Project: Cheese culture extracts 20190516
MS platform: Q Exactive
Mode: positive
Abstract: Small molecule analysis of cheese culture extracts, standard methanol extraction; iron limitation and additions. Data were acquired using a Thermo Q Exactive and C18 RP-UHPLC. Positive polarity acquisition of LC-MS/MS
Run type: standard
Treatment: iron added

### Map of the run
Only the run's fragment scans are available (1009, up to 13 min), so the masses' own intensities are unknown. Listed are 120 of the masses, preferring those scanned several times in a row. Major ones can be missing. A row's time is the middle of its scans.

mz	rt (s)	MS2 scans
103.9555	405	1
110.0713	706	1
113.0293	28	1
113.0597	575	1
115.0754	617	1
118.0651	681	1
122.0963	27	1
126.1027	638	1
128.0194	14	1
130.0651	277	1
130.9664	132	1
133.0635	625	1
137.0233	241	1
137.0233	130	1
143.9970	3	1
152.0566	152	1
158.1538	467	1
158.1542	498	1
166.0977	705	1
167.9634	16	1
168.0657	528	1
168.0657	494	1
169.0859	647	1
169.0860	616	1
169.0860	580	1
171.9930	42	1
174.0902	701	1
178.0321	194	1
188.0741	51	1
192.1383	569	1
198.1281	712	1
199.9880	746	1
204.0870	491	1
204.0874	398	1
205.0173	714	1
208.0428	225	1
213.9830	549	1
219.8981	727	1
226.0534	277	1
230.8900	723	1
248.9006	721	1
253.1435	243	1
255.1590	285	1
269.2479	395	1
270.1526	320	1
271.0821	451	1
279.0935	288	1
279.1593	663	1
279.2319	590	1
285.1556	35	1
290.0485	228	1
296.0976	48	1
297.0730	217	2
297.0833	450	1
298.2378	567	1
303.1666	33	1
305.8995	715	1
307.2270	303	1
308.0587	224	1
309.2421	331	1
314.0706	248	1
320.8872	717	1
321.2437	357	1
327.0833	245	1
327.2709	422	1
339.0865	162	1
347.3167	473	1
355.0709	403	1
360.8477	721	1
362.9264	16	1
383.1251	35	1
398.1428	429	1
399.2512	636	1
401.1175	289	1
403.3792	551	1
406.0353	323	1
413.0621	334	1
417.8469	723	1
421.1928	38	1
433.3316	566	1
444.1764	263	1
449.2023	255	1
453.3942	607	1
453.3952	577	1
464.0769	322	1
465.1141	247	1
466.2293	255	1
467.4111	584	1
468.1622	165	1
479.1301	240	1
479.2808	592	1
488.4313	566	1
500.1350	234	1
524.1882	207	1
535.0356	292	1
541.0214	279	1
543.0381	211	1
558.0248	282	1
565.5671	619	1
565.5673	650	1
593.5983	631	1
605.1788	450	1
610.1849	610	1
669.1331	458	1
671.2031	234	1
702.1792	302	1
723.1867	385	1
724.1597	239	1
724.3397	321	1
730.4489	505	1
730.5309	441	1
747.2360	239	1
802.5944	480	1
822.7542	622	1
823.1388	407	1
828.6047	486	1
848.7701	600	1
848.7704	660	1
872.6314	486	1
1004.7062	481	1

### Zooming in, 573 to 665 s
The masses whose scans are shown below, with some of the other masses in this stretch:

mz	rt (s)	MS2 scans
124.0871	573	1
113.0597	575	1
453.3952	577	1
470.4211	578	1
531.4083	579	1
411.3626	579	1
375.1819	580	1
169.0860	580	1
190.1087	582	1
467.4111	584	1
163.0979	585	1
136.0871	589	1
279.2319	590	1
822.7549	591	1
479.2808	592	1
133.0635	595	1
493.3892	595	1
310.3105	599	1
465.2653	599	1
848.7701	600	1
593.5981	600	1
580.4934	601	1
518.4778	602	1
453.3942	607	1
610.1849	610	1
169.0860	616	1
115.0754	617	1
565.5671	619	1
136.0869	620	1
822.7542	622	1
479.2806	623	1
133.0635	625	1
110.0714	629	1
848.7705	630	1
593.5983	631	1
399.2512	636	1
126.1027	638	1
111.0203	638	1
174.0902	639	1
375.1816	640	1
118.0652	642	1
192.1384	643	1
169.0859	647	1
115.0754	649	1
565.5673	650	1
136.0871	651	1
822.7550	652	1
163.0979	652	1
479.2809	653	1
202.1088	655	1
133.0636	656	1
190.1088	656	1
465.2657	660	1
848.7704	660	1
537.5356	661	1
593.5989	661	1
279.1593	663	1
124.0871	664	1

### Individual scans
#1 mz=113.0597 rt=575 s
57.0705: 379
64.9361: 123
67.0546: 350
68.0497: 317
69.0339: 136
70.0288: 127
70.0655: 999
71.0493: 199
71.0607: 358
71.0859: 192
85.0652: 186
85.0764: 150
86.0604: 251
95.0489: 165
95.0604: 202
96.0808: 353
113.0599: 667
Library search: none. Formula: undetermined. Losses from the precursor: H2O to 95.0489, CO to 85.0652, C2H2O to 71.0493, CH2O2 to 67.0546. Small ions: 85.0652 C5H9O+, 71.0607 C3H7N2+, 71.0493 C4H7O+, 70.0288 C3H4NO+, 69.0339 C4H5O+, 68.0497 C4H6N+, 67.0546 C5H7+, 57.0705 C4H9+.

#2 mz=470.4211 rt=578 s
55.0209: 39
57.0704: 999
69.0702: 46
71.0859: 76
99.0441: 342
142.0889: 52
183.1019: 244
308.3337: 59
Composition C28H56NO4+; not identified further. Confidence 0.97.
Fragment ions:
  57.0704 C4H9+
  69.0702 C5H9+
  71.0859 C5H11+
  99.0441 C5H7O2+
  183.1019 C10H15O3+

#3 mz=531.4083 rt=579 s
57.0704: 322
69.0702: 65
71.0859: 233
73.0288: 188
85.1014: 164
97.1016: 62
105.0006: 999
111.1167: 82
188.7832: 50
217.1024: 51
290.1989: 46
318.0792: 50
[M+H]+ of C30H58O5S; probably CCCCCCCCCCCCOC(=O)CCSCCC(=O)OCCCCCCC(O)CCCCC or a near isomer. Confidence 0.85. Likely class: Carboxylic acids and derivatives.
Fragment ions:
  57.0704 C4H9+
  69.0702 C5H9+
  71.0859 C5H11+
  73.0288 C3H5O2+
  85.1014 C6H13+
  97.1016 C7H13+
  105.0006 C3H5O2S+
  111.1167 C8H15+

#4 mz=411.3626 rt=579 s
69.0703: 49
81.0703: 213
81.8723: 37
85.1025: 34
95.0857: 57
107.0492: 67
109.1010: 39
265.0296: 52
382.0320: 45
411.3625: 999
Composition C29H47O+; not identified further. Confidence 0.98.
Fragment ions:
  69.0703 C5H9+
  81.0703 C6H9+
  95.0857 C7H11+
  107.0492 C7H7O+
  109.1010 C8H13+
  411.3625 precursor
Possible structures for C29H46O [M+H]+ (probability):
  Stigmasta-3,5-dien-7-one, CCC(CCC(C)C1CCC2C3C(=O)C=C4C=CCCC4(C)C3CCC12C)C(C)C (0.11)
  C#CC(CCC(C)C1CCC2C3CC=C4CC(O)CCC4(C)C3CCC12C)C(C)C (0.05)
  other (0.84)

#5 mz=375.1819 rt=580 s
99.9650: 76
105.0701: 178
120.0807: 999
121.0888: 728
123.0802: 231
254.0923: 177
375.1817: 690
Likely formula C22H22N4O2 ([M+H]+, ion C22H23N4O2+). Confidence 0.94.
Fragment ions:
  105.0701 C8H9+
  120.0807 C8H10N+
  121.0888 C8H11N+•
  123.0802 C8H11O+
  254.0923 C14H12N3O2+ loss of C8H11N
  375.1817 precursor
Possible structures for C22H22N4O2 [M+H]+ (probability):
  4,6-bis[(2,4-dimethylphenyl)diazenyl]benzene-1,3-diol, Cc1ccc(N=Nc2cc(N=Nc3ccc(C)cc3C)c(O)cc2O)c(C)c1 (0.10)
  Cc1ccc(NN=c2ccc(=O)c(=NNc3ccc(C)cc3C)c2=O)c(C)c1 (0.10)
  other (0.80)

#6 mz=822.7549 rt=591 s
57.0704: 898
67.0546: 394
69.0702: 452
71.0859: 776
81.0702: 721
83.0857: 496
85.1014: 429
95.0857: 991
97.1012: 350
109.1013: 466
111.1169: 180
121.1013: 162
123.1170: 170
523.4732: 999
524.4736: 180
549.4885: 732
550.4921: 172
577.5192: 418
Level 3: TG 48:1 | C51H96O6 | [M+NH4]+. Sum composition; the individual chains are not resolved.
Fragment ions:
  57.0704 C4H9+
  67.0546 C5H7+
  69.0702 C5H9+
  71.0859 C5H11+
  81.0702 C6H9+
  83.0857 C6H11+
  85.1014 C6H13+
  95.0857 C7H11+
  97.1012 C7H13+
  109.1013 C8H13+
  111.1169 C8H15+
  121.1013 C9H13+
  123.1170 C9H15+
  523.4732 C33H63O4+
  549.4885 C35H65O4+
  577.5192 C37H69O4+

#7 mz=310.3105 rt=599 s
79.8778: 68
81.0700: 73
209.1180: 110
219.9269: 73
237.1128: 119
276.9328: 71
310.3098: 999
Tentative composition C20H40NO+. May be an in-source fragment.

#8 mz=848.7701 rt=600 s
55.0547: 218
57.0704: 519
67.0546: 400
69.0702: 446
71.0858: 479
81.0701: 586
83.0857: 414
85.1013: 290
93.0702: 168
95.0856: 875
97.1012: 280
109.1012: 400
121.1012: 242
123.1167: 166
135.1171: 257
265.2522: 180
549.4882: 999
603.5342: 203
triacylglycerol; TG 50:2; C53H98O6; [M+NH4]+.
Fragment ions:
  55.0547 C4H7+
  57.0704 C4H9+
  67.0546 C5H7+
  69.0702 C5H9+
  71.0858 C5H11+
  81.0701 C6H9+
  83.0857 C6H11+
  85.1013 C6H13+
  93.0702 C7H9+
  95.0856 C7H11+
  97.1012 C7H13+
  109.1012 C8H13+
  121.1012 C9H13+
  123.1167 C9H15+
  135.1171 C10H15+
  265.2522 C18H33O+
  549.4882 C35H65O4+
  603.5342 C39H71O4+

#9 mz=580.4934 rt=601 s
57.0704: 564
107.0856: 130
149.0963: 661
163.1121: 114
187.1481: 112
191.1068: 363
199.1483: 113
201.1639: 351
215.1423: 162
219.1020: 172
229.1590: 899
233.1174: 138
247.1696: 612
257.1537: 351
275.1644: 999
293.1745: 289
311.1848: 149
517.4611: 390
Likely formula C35H62O5 ([M+NH4]+, ion C35H66NO5+). Confidence 0.97.
Fragment ions:
  57.0704 C4H9+
  107.0856 C8H11+
  149.0963 C10H13O+
  163.1121 C11H15O+
  187.1481 C14H19+
  191.1068 C12H15O2+
  199.1483 C15H19+
  201.1639 C15H21+
  215.1423 C15H19O+
  219.1020 C13H15O3+
  229.1590 C16H21O+
  233.1174 C14H17O3+
  247.1696 C16H23O2+
  257.1537 C17H21O2+
  275.1644 C17H23O3+
  293.1745 C17H25O4+
  311.1848 C17H27O5+
  517.4611 C34H61O3+ loss of CH5NO2

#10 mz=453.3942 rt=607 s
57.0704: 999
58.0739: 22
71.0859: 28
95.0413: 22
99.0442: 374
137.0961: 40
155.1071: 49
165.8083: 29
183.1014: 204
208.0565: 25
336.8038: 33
Tentative composition C28H53O4+. Confidence 0.65.
Fragment ions:
  57.0704 C4H9+
  99.0442 C5H7O2+
  137.0961 C9H13O+
  155.1071 C9H15O2+
  183.1014 C10H15O3+

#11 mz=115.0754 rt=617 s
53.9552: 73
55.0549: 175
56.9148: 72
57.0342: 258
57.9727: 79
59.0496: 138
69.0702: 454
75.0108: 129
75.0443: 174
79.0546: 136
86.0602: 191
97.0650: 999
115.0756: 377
Likely formula C6H10O2 ([M+H]+, ion C6H11O2+). Confidence 0.96.
Fragment ions:
  55.0549 C4H7+ loss of C2H4O2
  57.0342 C3H5O+ loss of C3H6O
  59.0496 C3H7O+ loss of C3H4O
  69.0702 C5H9+ loss of CH2O2
  75.0443 C3H7O2+ loss of C3H4
  79.0546 C6H7+ loss of 2 H2O
  97.0650 C6H9O+ loss of H2O
  115.0756 precursor
Possible structures for C6H10O2 [M+H]+ (probability):
  Hexane-2,5-dione, CC(=O)CCC(C)=O (0.19)
  4-hydroxyhex-4-en-2-one, CC=C(O)CC(C)=O (0.08)
  1-prop-1-en-2-yloxypropan-2-one, C=C(C)OCC(C)=O (0.04)
  other (0.69)

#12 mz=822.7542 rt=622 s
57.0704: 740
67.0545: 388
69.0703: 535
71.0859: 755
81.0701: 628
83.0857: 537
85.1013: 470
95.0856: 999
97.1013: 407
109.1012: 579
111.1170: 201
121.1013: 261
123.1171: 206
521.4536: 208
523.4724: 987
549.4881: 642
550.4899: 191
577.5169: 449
Level 3: TG 48:1 | C51H96O6 | [M+NH4]+.
Fragment ions:
  57.0704 C4H9+
  67.0545 C5H7+
  69.0703 C5H9+
  71.0859 C5H11+
  81.0701 C6H9+
  83.0857 C6H11+
  85.1013 C6H13+
  95.0856 C7H11+
  97.1013 C7H13+
  109.1012 C8H13+
  111.1170 C8H15+
  121.1013 C9H13+
  123.1171 C9H15+
  523.4724 C33H63O4+
  549.4881 C35H65O4+

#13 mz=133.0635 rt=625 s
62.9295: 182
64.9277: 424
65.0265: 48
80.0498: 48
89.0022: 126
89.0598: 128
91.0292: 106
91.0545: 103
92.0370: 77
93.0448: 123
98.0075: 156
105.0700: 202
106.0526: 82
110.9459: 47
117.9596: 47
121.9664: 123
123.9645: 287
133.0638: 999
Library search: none. Formula: undetermined. Losses from the precursor: HCN to 106.0526. Small ions: 105.0700 C8H9+, 93.0448 C5H5N2+, 91.0545 C7H7+, 91.0292 C5H3N2+.

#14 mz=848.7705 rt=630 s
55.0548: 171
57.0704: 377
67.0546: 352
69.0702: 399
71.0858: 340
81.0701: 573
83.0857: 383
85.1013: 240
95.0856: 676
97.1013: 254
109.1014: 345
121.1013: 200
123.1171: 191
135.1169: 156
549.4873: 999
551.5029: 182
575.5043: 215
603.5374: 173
[M+NH4]+ of TG 50:2, C53H98O6 (rule-based lipid annotation).
Fragment ions:
  55.0548 C4H7+
  57.0704 C4H9+
  67.0546 C5H7+
  69.0702 C5H9+
  71.0858 C5H11+
  81.0701 C6H9+
  83.0857 C6H11+
  85.1013 C6H13+
  95.0856 C7H11+
  97.1013 C7H13+
  109.1014 C8H13+
  121.1013 C9H13+
  123.1171 C9H15+
  135.1169 C10H15+
  549.4873 C35H65O4+
  551.5029 C35H67O4+
  575.5043 C37H67O4+
  603.5374 C39H71O4+

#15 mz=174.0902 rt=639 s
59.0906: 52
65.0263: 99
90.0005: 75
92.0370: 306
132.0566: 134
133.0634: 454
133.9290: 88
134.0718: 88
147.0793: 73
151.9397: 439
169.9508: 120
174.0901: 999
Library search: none. Formula: undetermined. Losses from the precursor: HCN to 147.0793. Small ions: 134.0718 C7H8N3+.

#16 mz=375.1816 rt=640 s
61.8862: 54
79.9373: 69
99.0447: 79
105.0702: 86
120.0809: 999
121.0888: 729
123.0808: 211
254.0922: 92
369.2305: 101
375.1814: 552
Likely formula C22H22N4O2 ([M+H]+, ion C22H23N4O2+). Confidence 0.92.
Fragment ions:
  99.0447 C5H7O2+
  105.0702 C8H9+
  120.0809 C8H10N+
  121.0888 C8H11N+•
  123.0808 C8H11O+
  254.0922 C14H12N3O2+ loss of C8H11N
  375.1814 precursor
Possible structures for C22H22N4O2 [M+H]+ (probability):
  4,6-bis[(2,4-dimethylphenyl)diazenyl]benzene-1,3-diol, Cc1ccc(N=Nc2cc(N=Nc3ccc(C)cc3C)c(O)cc2O)c(C)c1 (0.10)
  Cc1ccc(NN=c2ccc(=O)c(=NNc3ccc(C)cc3C)c2=O)c(C)c1 (0.10)
  other (0.80)

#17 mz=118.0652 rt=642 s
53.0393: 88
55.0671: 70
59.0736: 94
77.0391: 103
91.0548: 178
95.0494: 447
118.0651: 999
Composition C8H8N+; not identified further.

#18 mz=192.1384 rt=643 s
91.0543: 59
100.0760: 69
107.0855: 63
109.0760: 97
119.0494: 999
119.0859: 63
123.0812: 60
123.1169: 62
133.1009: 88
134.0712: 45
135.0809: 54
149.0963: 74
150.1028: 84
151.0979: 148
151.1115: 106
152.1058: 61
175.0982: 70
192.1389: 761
Composition C12H18NO+; not identified further. Confidence 1.00.
Fragment ions:
  91.0543 C7H7+ loss of C5H11NO
  100.0760 C5H10NO+ loss of C7H8
  107.0855 C8H11+ loss of C4H7NO
  119.0494 C8H7O+ loss of C4H11N
  119.0859 C9H11+ loss of C3H7NO
  123.0812 C8H11O+ loss of C4H7N
  123.1169 C9H15+ loss of C3H3NO
  133.1009 C10H13+ loss of C2H5NO
  135.0809 C9H11O+ loss of C3H7N
  149.0963 C10H13O+ loss of C2H5N
  151.1115 C10H15O+ loss of C2H3N
  192.1389 precursor

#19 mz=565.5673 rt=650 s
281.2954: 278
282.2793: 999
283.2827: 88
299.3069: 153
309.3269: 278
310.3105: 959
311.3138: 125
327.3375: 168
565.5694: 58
[M+H]+ of C36H72N2O2; probably N-[2-(hexadecanoylamino)ethyl]octadecanamide, CCCCCCCCCCCCCCCCCC(=O)NCCNC(=O)CCCCCCCCCCCCCCC or a near isomer. Confidence 0.73. Likely class: Fatty Acyls.
Fragment ions:
  281.2954 C18H37N2+
  282.2793 C18H36NO+
  299.3069 C18H39N2O+
  309.3269 C20H41N2+
  310.3105 C20H40NO+
  327.3375 C20H43N2O+
  565.5694 precursor

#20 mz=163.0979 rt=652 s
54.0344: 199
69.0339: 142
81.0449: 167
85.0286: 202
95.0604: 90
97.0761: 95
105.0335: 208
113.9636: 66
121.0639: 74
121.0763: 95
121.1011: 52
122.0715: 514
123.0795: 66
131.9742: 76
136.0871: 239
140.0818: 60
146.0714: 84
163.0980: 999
Composition C8H11N4+; not identified further. A better scan would help confirm this. Confidence 0.98.
Fragment ions:
  54.0344 C3H4N+ loss of C5H7N3
  81.0449 C4H5N2+ loss of C4H6N2
  95.0604 C5H7N2+ loss of C3H4N2
  97.0761 C5H9N2+ loss of C3H2N2
  121.0639 C6H7N3+•
  121.0763 C7H9N2+ loss of CH2N2
  122.0715 C6H8N3+ loss of C2H3N
  123.0795 C6H9N3+•
  136.0871 C7H10N3+ loss of HCN
  146.0714 C8H8N3+ loss of NH3
  163.0980 precursor

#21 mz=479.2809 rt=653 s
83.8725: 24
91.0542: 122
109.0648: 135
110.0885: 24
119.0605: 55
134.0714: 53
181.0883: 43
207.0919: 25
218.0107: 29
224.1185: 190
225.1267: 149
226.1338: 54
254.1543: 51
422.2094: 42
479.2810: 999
Likely formula C31H34N4O ([M+H]+, ion C31H35N4O+). Confidence 0.88.
Fragment ions:
  91.0542 C7H7+
  109.0648 C7H9O+
  119.0605 C7H7N2+
  134.0714 C7H8N3+
  181.0883 C13H11N+•
  207.0919 C14H11N2+
  224.1185 C14H14N3+
  225.1267 C14H15N3+•
  226.1338 C14H16N3+
  254.1543 C17H20NO+
  422.2094 C27H26N4O+•
  479.2810 precursor

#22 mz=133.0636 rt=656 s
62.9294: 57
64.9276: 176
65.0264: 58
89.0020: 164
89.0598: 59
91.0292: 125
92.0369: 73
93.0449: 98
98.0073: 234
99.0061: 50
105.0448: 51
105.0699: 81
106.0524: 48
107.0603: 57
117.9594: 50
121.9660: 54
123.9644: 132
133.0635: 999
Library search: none. Formula: undetermined. Losses from the precursor: HCN to 106.0524, CO to 105.0699. Small ions: 105.0699 C8H9+, 105.0448 C6H5N2+, 93.0449 C5H5N2+, 91.0292 C5H3N2+.

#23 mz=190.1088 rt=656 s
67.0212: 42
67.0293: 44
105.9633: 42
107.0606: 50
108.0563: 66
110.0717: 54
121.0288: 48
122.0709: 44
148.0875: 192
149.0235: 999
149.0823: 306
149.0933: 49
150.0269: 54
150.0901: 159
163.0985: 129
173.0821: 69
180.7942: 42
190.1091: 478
Composition C9H12N5+; not identified further. Another ion of the same compound would help confirm this.

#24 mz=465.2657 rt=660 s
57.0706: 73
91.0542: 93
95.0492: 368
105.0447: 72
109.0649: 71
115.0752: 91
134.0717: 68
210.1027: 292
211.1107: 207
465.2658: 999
Tentative composition C30H33N4O+. A better scan would help confirm this. Confidence 0.89.
Fragment ions:
  57.0706 C4H9+
  91.0542 C7H7+
  95.0492 C6H7O+
  105.0447 C6H5N2+
  109.0649 C7H9O+
  134.0717 C7H8N3+
  210.1027 C13H12N3+
  211.1107 C13H13N3+•
  465.2658 precursor

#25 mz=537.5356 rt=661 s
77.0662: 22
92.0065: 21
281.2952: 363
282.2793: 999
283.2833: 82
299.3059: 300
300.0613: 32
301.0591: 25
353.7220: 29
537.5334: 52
Tentatively N-[2-(hexadecanoylamino)ethyl]hexadecanamide, CCCCCCCCCCCCCCCC(=O)NCCNC(=O)CCCCCCCCCCCCCCC or a related isomer (C34H68N2O2, [M+H]+). Confidence 0.64.
Fragment ions:
  281.2952 C18H37N2+
  282.2793 C18H36NO+
  299.3059 C18H39N2O+
  537.5334 precursor

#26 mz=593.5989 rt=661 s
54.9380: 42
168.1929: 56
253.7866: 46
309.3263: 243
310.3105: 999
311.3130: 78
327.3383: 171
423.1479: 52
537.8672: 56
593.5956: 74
[M+H]+ of C38H76N2O2; probably CCCCCCCCCCCCCCCCCC(=O)NCCNC(=O)CCCCCCCCCCCCCCCCC or a near isomer. Confidence 0.75.
Fragment ions:
  309.3263 C20H41N2+
  310.3105 C20H40NO+
  327.3383 C20H43N2O+
  593.5956 precursor

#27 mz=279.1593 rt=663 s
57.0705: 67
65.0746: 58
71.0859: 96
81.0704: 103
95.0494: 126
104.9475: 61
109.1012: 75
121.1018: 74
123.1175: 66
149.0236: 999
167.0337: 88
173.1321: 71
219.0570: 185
Likely formula C16H22O4 ([M+H]+, ion C16H23O4+). Confidence 1.00.
Fragment ions:
  57.0705 C4H9+
  71.0859 C5H11+
  81.0704 C6H9+ loss of C10H14O4
  95.0494 C6H7O+ loss of C10H16O3
  109.1012 C8H13+ loss of C8H10O4
  121.1018 C9H13+ loss of C7H10O4
  123.1175 C9H15+ loss of C7H8O4
  149.0236 C8H5O3+ loss of C8H18O
  167.0337 C8H7O4+ loss of C8H16
  173.1321 C13H17+ loss of C3H6O4

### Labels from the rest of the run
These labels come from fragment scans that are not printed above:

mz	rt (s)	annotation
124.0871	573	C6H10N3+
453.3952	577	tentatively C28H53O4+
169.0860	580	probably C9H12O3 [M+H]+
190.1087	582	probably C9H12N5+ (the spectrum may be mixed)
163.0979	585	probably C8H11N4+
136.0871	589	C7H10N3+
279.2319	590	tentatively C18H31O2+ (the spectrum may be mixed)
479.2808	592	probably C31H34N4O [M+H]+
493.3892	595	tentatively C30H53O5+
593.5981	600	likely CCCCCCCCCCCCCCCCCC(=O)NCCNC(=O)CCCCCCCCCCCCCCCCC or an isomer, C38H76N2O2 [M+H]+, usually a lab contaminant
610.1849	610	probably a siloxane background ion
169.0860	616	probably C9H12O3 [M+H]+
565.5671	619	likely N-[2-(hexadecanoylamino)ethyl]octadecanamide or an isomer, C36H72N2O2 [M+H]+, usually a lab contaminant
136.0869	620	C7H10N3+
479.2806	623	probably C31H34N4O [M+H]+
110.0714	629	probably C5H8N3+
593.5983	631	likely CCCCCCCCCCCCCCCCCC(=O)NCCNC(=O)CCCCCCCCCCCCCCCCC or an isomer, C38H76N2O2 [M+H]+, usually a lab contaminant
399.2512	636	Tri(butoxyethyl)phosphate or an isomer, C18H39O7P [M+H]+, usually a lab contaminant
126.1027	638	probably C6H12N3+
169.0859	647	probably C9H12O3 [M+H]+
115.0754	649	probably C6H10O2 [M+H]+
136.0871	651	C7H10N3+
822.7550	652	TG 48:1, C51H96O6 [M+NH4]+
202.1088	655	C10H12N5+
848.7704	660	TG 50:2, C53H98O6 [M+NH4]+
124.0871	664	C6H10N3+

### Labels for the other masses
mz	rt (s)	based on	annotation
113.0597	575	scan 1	not assigned
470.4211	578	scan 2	C28H56NO4+
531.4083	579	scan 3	likely CCCCCCCCCCCCOC(=O)CCSCCC(=O)OCCCCCCC(O)CCCCC or an isomer, C30H58O5S [M+H]+, usually a lab contaminant
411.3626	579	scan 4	C29H47O+
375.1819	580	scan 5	probably C22H22N4O2 [M+H]+
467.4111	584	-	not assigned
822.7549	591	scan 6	TG 48:1, C51H96O6 [M+NH4]+
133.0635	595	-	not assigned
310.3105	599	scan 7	tentatively C20H40NO+
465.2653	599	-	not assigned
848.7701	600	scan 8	TG 50:2, C53H98O6 [M+NH4]+
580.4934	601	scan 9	probably C35H62O5 [M+NH4]+
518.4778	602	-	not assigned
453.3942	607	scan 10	tentatively C28H53O4+
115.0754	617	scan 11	probably C6H10O2 [M+H]+
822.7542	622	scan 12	TG 48:1, C51H96O6 [M+NH4]+
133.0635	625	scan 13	not assigned
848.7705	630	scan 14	TG 50:2, C53H98O6 [M+NH4]+
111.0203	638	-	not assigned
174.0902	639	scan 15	not assigned
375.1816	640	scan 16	probably C22H22N4O2 [M+H]+
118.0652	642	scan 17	probably C8H8N+
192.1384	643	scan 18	C12H18NO+
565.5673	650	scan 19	likely N-[2-(hexadecanoylamino)ethyl]octadecanamide or an isomer, C36H72N2O2 [M+H]+, usually a lab contaminant
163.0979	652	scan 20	probably C8H11N4+
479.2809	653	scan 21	probably C31H34N4O [M+H]+
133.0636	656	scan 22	not assigned
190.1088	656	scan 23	probably C9H12N5+
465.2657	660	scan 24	tentatively C30H33N4O+
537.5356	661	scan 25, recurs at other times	tentatively N-[2-(hexadecanoylamino)ethyl]hexadecanamide or an isomer, C34H68N2O2 [M+H]+, usually a lab contaminant (perhaps background, or a peak's tail)
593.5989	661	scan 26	likely CCCCCCCCCCCCCCCCCC(=O)NCCNC(=O)CCCCCCCCCCCCCCCCC or an isomer, C38H76N2O2 [M+H]+, usually a lab contaminant
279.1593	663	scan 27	probably C16H22O4 [M+H]+